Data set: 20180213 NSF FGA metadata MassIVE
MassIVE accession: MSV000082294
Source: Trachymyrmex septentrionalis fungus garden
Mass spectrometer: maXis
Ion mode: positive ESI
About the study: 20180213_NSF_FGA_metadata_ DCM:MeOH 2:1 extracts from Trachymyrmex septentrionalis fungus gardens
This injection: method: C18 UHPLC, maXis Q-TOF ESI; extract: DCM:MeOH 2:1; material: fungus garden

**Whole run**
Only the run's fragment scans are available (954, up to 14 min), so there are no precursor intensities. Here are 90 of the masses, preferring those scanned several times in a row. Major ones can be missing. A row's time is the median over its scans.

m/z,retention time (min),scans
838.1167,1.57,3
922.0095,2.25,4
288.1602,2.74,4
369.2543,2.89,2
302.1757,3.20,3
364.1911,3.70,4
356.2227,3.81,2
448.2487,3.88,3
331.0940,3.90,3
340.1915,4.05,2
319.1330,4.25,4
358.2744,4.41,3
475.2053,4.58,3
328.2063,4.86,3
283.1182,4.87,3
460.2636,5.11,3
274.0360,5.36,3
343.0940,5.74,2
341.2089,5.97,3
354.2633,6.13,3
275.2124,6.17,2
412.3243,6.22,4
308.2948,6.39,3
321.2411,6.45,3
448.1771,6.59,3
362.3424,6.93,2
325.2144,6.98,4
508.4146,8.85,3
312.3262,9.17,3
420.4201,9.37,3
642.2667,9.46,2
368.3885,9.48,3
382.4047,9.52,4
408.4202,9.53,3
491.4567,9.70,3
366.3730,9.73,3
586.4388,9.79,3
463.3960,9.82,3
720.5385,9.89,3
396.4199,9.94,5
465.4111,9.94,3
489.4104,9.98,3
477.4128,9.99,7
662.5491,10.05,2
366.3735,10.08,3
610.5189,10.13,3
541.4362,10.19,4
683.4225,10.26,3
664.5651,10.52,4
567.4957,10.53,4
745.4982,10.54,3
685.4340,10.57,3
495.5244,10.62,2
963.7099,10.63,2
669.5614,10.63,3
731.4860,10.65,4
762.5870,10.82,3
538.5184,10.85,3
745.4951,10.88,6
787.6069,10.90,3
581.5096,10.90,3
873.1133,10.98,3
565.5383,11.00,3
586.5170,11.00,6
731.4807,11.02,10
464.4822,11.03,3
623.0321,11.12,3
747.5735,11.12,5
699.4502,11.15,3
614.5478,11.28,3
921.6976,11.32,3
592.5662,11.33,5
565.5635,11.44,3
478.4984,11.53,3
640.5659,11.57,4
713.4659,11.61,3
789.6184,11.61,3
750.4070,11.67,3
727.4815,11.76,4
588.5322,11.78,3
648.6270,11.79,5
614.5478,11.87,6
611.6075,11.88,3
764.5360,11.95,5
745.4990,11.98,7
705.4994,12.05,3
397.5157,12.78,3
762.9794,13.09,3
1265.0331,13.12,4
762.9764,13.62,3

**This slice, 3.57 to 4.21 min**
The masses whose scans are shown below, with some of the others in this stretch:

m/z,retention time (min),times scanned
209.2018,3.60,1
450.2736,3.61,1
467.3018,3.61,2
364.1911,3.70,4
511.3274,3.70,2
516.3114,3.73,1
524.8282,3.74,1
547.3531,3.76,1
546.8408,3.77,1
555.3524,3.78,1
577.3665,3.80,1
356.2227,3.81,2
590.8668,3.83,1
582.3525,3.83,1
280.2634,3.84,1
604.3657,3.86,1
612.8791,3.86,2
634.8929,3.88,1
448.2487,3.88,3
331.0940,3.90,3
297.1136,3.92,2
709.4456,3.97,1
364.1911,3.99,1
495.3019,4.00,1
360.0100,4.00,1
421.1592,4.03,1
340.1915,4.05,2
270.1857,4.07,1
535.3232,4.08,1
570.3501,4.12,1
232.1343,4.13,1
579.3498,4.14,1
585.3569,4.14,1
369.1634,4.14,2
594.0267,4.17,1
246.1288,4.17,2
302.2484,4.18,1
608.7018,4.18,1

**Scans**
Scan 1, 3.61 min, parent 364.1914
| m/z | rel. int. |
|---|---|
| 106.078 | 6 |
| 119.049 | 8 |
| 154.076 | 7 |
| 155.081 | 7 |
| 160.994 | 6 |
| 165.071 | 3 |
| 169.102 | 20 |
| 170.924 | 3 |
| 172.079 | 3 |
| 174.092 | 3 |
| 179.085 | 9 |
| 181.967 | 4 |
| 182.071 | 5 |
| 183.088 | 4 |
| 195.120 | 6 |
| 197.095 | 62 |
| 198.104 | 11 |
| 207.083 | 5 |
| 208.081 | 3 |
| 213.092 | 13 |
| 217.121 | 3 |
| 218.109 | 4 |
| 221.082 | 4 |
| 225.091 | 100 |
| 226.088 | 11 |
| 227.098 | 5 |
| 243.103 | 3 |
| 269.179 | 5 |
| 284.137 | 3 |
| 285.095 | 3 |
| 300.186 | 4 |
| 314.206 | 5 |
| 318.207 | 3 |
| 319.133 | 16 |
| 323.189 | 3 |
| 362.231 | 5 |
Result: Ion formula C23H26NO3+; adduct and structure open. This scan alone may not settle the call. Confidence 0.95.
Assigned peaks:
- 319.133 C21H19O3+
- 225.091 C15H13O2+
- 213.092 C14H13O2+
- 197.095 C14H13O+
- 179.085 C14H11+
- 169.102 C13H13+
- 119.049 C8H7O+

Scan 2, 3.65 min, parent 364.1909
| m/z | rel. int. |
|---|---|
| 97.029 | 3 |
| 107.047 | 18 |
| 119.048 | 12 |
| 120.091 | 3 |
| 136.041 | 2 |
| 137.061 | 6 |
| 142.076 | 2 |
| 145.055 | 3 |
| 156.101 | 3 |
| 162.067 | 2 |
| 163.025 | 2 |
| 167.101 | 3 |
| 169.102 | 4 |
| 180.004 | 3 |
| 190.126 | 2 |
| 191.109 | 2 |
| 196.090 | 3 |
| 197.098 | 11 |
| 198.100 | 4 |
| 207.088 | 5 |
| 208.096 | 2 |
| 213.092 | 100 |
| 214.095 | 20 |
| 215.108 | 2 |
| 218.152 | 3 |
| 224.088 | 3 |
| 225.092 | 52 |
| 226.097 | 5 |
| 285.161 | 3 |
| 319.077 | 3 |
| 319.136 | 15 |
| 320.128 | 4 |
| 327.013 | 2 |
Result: Ion formula C23H26NO3+; adduct and structure open. Confidence 0.97. Likely class: Benzene and substituted derivatives.
Assigned peaks:
- 225.092 C15H13O2+
- 213.092 C14H13O2+
- 119.048 C8H7O+

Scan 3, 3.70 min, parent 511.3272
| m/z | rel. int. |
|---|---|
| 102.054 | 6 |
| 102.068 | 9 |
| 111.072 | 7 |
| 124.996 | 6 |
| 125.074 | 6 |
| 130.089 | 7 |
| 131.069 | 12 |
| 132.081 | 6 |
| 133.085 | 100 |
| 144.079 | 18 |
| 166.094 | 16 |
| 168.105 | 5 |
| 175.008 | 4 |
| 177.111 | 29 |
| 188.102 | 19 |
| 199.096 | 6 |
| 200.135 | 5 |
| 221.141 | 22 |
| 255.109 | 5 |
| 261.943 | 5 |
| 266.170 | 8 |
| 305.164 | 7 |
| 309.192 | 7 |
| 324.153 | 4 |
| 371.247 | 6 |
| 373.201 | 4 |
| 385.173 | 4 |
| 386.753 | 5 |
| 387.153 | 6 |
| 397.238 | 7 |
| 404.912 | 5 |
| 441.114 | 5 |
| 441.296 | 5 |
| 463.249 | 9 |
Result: Fragments with one fitting formula: 132.081 C9H10N+, 102.054 C4H8NO2+. Formula: undetermined. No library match.

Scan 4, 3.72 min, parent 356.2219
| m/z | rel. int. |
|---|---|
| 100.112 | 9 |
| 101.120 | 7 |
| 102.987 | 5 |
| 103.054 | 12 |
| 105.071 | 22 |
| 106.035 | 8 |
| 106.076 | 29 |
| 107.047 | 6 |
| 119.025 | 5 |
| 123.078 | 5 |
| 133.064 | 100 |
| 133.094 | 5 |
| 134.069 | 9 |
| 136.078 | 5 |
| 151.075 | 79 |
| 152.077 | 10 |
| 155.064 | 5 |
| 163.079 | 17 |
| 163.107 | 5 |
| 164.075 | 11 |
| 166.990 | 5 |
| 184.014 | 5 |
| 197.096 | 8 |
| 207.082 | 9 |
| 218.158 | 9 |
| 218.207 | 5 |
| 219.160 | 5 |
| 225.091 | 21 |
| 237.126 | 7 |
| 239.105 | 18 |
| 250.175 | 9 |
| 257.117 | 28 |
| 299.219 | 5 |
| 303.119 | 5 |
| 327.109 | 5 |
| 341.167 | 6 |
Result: Ion formula probably C22H30NO3+. Confidence 0.81.
Assigned peaks:
- 257.117 C16H17O3+
- 239.105 C16H15O2+
- 237.126 C17H17O+
- 225.091 C15H13O2+
- 197.096 C14H13O+
- 151.075 C9H11O2+
- 133.064 C9H9O+
- 103.054 C8H7+
- 100.112 C6H14N+

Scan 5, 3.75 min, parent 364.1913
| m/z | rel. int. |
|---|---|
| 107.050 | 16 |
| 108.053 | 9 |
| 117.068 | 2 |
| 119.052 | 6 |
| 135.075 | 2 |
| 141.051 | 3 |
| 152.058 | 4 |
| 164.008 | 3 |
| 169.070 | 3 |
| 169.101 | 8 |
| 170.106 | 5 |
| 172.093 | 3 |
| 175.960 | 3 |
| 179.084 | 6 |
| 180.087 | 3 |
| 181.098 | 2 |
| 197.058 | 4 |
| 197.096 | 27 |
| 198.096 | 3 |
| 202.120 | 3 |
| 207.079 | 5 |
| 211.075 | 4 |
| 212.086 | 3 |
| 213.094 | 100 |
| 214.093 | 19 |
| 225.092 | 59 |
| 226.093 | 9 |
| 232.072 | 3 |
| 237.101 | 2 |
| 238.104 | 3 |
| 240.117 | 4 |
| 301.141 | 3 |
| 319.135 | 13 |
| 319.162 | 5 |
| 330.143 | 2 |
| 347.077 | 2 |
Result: Ion formula C23H26NO3+; adduct and structure open. This scan alone may not settle the call. Some main peaks are unassigned, so the spectrum may be mixed.

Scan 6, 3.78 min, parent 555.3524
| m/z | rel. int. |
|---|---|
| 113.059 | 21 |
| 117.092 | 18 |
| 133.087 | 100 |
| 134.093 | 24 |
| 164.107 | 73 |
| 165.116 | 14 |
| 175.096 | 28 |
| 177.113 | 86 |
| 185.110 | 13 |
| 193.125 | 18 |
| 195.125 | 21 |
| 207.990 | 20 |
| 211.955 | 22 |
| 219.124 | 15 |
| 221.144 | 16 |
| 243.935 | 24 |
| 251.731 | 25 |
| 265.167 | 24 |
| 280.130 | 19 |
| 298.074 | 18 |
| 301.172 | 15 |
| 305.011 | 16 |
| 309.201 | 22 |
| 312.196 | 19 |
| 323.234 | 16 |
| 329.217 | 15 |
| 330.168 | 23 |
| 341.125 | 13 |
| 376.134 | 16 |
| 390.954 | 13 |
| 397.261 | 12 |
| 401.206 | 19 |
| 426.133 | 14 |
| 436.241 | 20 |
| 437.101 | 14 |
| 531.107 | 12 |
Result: Ion formula probably C30H51O9+. This scan alone may not settle the call.

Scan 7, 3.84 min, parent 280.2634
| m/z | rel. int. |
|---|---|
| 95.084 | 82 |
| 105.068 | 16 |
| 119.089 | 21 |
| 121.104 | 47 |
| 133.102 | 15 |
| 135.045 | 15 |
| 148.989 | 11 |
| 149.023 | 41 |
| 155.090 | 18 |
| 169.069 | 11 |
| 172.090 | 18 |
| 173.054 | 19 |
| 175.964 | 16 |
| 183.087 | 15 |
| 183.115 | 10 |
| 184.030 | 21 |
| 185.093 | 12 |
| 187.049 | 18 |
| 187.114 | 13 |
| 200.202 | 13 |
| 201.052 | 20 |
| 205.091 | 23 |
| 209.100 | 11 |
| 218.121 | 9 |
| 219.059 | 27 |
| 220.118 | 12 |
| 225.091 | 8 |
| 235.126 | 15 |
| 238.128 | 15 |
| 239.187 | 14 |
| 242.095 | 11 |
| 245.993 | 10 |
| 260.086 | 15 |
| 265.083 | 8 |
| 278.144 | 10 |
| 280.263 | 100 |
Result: Ion formula probably C18H34NO+. Some main peaks are unassigned, so the spectrum may be mixed.

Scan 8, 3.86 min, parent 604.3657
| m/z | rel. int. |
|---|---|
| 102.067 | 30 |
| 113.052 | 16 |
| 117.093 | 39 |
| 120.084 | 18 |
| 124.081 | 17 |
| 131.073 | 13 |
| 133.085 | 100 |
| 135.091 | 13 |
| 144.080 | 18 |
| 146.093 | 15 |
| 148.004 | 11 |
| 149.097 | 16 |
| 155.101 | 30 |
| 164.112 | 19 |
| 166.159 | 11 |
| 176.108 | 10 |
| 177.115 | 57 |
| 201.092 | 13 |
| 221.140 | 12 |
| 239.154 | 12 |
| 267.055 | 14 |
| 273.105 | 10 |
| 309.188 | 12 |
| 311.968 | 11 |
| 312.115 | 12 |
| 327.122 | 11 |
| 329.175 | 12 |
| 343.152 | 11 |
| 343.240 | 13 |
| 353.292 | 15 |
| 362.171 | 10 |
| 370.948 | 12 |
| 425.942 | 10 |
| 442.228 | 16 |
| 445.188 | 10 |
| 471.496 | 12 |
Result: Fragments with one fitting formula: 166.159 C11H20N+, 149.097 C10H13O+, 144.080 C10H10N+. Formula: undetermined. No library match.

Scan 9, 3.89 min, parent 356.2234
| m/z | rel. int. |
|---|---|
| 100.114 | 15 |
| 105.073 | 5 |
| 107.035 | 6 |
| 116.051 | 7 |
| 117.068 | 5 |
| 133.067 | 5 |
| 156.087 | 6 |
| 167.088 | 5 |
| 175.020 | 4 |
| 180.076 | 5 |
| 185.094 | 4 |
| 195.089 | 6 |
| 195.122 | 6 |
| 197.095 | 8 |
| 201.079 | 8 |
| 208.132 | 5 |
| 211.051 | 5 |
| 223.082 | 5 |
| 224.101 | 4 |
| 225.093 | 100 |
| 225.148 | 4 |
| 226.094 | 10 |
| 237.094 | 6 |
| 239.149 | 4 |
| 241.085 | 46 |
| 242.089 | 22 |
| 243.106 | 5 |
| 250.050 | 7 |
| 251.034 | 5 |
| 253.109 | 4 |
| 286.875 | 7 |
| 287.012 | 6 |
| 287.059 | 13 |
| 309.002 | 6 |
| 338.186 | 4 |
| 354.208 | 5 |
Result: Ion formula probably C22H30NO3+. This scan alone may not settle the call. Some main peaks are unassigned, so the spectrum may be mixed.

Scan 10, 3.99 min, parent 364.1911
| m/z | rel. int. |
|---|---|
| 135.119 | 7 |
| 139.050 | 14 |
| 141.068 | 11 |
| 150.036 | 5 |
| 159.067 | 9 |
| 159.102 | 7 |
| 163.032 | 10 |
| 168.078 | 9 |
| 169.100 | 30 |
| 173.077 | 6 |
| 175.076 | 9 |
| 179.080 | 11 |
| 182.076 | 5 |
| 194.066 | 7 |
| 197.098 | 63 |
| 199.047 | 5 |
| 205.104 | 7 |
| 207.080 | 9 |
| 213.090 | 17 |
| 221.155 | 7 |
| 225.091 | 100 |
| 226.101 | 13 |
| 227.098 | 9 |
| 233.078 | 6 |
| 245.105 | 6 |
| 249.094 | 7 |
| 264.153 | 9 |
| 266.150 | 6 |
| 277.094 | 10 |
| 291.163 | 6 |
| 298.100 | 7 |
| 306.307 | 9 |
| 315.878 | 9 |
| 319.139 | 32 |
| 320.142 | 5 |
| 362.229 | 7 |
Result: Ion formula probably C23H26NO3+.

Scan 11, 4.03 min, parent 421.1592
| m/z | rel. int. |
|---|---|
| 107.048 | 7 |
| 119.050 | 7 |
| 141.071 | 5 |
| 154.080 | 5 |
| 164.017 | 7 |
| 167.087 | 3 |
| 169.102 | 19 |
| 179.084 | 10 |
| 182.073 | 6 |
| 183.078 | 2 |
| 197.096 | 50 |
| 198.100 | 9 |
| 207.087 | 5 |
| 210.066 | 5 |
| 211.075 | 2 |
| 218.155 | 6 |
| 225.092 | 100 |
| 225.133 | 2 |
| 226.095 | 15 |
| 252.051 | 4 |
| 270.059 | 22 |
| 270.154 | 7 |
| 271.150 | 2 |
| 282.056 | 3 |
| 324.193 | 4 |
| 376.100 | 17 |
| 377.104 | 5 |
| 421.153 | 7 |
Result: Mass differences fit C2H7N to 376.100. Fragments with one fitting formula: 169.102 C13H13+, 141.071 C11H9+. Formula: undetermined. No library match.

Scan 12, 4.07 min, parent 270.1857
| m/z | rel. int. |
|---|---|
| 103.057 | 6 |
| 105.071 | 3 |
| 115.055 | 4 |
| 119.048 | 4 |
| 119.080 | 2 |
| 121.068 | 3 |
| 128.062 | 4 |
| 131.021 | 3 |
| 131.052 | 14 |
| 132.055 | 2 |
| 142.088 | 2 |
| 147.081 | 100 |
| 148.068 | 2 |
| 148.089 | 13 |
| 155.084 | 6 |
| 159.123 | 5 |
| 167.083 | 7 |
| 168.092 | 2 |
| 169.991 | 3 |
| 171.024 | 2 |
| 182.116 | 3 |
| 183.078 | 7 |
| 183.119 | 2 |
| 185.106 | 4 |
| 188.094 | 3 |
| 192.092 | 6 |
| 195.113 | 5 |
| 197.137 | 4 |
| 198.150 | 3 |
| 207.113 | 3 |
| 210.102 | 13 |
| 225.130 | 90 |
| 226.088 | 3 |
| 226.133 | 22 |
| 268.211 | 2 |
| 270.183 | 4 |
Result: Ion formula C18H24NO+; adduct and structure open.

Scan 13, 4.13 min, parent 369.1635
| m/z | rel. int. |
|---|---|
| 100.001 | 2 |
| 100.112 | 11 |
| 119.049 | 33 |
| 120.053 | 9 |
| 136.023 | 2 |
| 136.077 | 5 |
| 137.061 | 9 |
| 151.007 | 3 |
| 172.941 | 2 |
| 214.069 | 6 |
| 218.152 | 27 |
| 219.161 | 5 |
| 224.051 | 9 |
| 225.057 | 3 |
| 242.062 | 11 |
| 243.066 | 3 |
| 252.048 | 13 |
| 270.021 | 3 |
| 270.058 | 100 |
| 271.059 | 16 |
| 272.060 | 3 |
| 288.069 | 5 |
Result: Ion formula probably C21H25N2O2S+. Confidence 0.57.
Assigned peaks:
- 270.058 C15H12NO2S+
- 252.048 C15H10NOS+
- 242.062 C14H12NOS+
- 224.051 C14H10NS+
- 218.152 C14H20NO+
- 214.069 C13H12NS+
- 119.049 C8H7O+
- 100.112 C6H14N+
Candidates for C21H24N2O2S [M+H]+, with the chance of each:
- Cc1ccc(C(=O)NC(=Cc2cccs2)C(=O)NC2CCCCC2)cc1 (0.20)
- not listed (0.80)

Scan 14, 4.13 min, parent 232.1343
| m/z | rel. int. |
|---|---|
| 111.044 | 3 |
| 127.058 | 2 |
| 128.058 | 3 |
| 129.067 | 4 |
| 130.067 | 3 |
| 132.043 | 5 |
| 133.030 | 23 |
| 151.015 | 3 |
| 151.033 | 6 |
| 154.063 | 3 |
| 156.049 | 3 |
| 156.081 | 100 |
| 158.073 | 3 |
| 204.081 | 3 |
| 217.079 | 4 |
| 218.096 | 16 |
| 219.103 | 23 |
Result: C14H18NO2+; most likely C14H17NO2 as [M+H]+. No structure assigned. This scan alone may not settle the call. Confidence 0.73.
Assigned peaks:
- 156.081 C11H10N+
- 132.043 C8H6NO+

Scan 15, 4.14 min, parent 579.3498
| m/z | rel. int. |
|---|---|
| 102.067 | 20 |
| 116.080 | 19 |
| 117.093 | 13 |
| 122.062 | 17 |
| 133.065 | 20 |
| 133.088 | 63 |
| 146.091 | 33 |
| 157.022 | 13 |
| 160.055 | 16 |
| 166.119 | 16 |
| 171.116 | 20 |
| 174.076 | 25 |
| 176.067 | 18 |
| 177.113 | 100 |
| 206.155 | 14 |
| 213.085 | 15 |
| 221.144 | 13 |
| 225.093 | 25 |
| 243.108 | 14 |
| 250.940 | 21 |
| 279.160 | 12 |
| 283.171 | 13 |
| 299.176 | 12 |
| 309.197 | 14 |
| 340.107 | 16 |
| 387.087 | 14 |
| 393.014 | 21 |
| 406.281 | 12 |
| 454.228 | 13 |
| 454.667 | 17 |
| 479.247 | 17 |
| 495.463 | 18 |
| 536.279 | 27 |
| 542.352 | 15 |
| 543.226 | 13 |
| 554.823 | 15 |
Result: Fragments with one fitting formula: 171.116 C13H15+, 116.080 C4H10N3O+. Formula: undetermined. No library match.

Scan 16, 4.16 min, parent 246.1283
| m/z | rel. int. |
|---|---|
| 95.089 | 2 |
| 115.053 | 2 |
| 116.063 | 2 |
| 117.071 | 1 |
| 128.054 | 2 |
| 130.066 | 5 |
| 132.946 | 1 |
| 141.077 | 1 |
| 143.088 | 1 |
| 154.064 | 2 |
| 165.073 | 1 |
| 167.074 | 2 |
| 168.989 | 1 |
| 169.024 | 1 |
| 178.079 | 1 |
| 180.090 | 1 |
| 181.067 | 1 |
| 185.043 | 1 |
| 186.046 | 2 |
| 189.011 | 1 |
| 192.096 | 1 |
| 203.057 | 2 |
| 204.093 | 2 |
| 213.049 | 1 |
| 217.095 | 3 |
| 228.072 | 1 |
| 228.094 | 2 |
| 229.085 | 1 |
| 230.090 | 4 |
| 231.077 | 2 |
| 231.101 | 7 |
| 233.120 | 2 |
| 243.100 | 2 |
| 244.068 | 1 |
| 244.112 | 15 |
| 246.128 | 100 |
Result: Ion formula probably C18H16N+.

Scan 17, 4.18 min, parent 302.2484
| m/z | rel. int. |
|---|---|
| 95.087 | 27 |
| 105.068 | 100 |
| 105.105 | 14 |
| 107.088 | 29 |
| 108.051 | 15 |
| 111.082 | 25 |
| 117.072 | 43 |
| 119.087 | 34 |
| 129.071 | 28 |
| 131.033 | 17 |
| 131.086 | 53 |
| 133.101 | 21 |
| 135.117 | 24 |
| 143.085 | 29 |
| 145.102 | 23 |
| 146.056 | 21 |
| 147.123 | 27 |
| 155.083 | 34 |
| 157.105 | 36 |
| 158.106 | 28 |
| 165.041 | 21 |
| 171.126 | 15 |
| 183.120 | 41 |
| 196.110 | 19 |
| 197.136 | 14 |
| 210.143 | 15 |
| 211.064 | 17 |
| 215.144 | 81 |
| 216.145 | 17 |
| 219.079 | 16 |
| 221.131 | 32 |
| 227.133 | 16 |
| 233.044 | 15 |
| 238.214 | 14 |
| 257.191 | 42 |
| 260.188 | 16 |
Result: Ion formula probably C20H32NO+. Some main peaks are unassigned, so the spectrum may be mixed.

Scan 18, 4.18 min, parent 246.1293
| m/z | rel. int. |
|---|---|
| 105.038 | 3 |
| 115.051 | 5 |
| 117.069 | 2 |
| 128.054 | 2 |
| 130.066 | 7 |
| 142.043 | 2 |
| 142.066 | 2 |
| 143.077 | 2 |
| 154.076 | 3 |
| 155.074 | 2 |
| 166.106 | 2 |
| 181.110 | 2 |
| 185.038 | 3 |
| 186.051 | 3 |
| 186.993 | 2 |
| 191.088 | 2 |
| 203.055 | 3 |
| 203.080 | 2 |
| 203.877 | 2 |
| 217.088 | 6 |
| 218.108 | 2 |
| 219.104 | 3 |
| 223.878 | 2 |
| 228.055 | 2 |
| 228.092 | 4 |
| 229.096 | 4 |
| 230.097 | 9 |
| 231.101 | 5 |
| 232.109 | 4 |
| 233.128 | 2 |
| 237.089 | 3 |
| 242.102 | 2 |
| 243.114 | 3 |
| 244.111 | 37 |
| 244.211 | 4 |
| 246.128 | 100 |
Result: Fragments with one fitting formula: 117.069 C9H9+. Candidate ion formulas, none certain: C18H16N+, score 0.12. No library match.

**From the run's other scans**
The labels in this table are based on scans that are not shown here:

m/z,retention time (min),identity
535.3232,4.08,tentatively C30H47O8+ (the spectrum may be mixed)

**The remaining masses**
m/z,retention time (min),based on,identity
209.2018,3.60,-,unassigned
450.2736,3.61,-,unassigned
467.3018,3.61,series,"probably an ethoxylated polymer, in a series with steps of C2H4O"
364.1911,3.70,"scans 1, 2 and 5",probably C23H26NO3+
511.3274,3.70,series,"probably an ethoxylated polymer, in a series with steps of C2H4O"
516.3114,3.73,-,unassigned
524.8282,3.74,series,"probably an ethoxylated polymer, in a series with steps of C2H4O"
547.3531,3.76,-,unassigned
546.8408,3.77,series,"probably an ethoxylated polymer, in a series with steps of C2H4O"
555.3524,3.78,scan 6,"tentatively C30H51O9+, in a PEG-type series, so probably a contaminant"
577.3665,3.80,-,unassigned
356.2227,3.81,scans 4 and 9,tentatively C22H30NO3+
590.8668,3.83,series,"probably an ethoxylated polymer, in a series with steps of C2H4O"
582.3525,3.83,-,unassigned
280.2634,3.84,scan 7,tentatively C18H34NO+ (the spectrum may be mixed)
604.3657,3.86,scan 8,unassigned
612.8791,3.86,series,"probably an ethoxylated polymer, in a series with steps of C2H4O"
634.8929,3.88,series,"probably an ethoxylated polymer, in a series with steps of C2H4O"
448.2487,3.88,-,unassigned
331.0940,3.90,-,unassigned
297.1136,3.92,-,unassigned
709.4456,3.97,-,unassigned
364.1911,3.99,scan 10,tentatively C23H26NO3+
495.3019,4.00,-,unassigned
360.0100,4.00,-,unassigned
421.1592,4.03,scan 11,unassigned
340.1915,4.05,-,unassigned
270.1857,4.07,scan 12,probably C18H24NO+
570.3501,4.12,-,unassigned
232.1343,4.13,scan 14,probably C14H17NO2 [M+H]+
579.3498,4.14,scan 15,unassigned
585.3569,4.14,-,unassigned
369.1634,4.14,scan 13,tentatively C21H25N2O2S+
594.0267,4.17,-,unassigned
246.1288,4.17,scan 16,tentatively C18H16N+
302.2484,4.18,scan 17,tentatively C20H32NO+ (the spectrum may be mixed)
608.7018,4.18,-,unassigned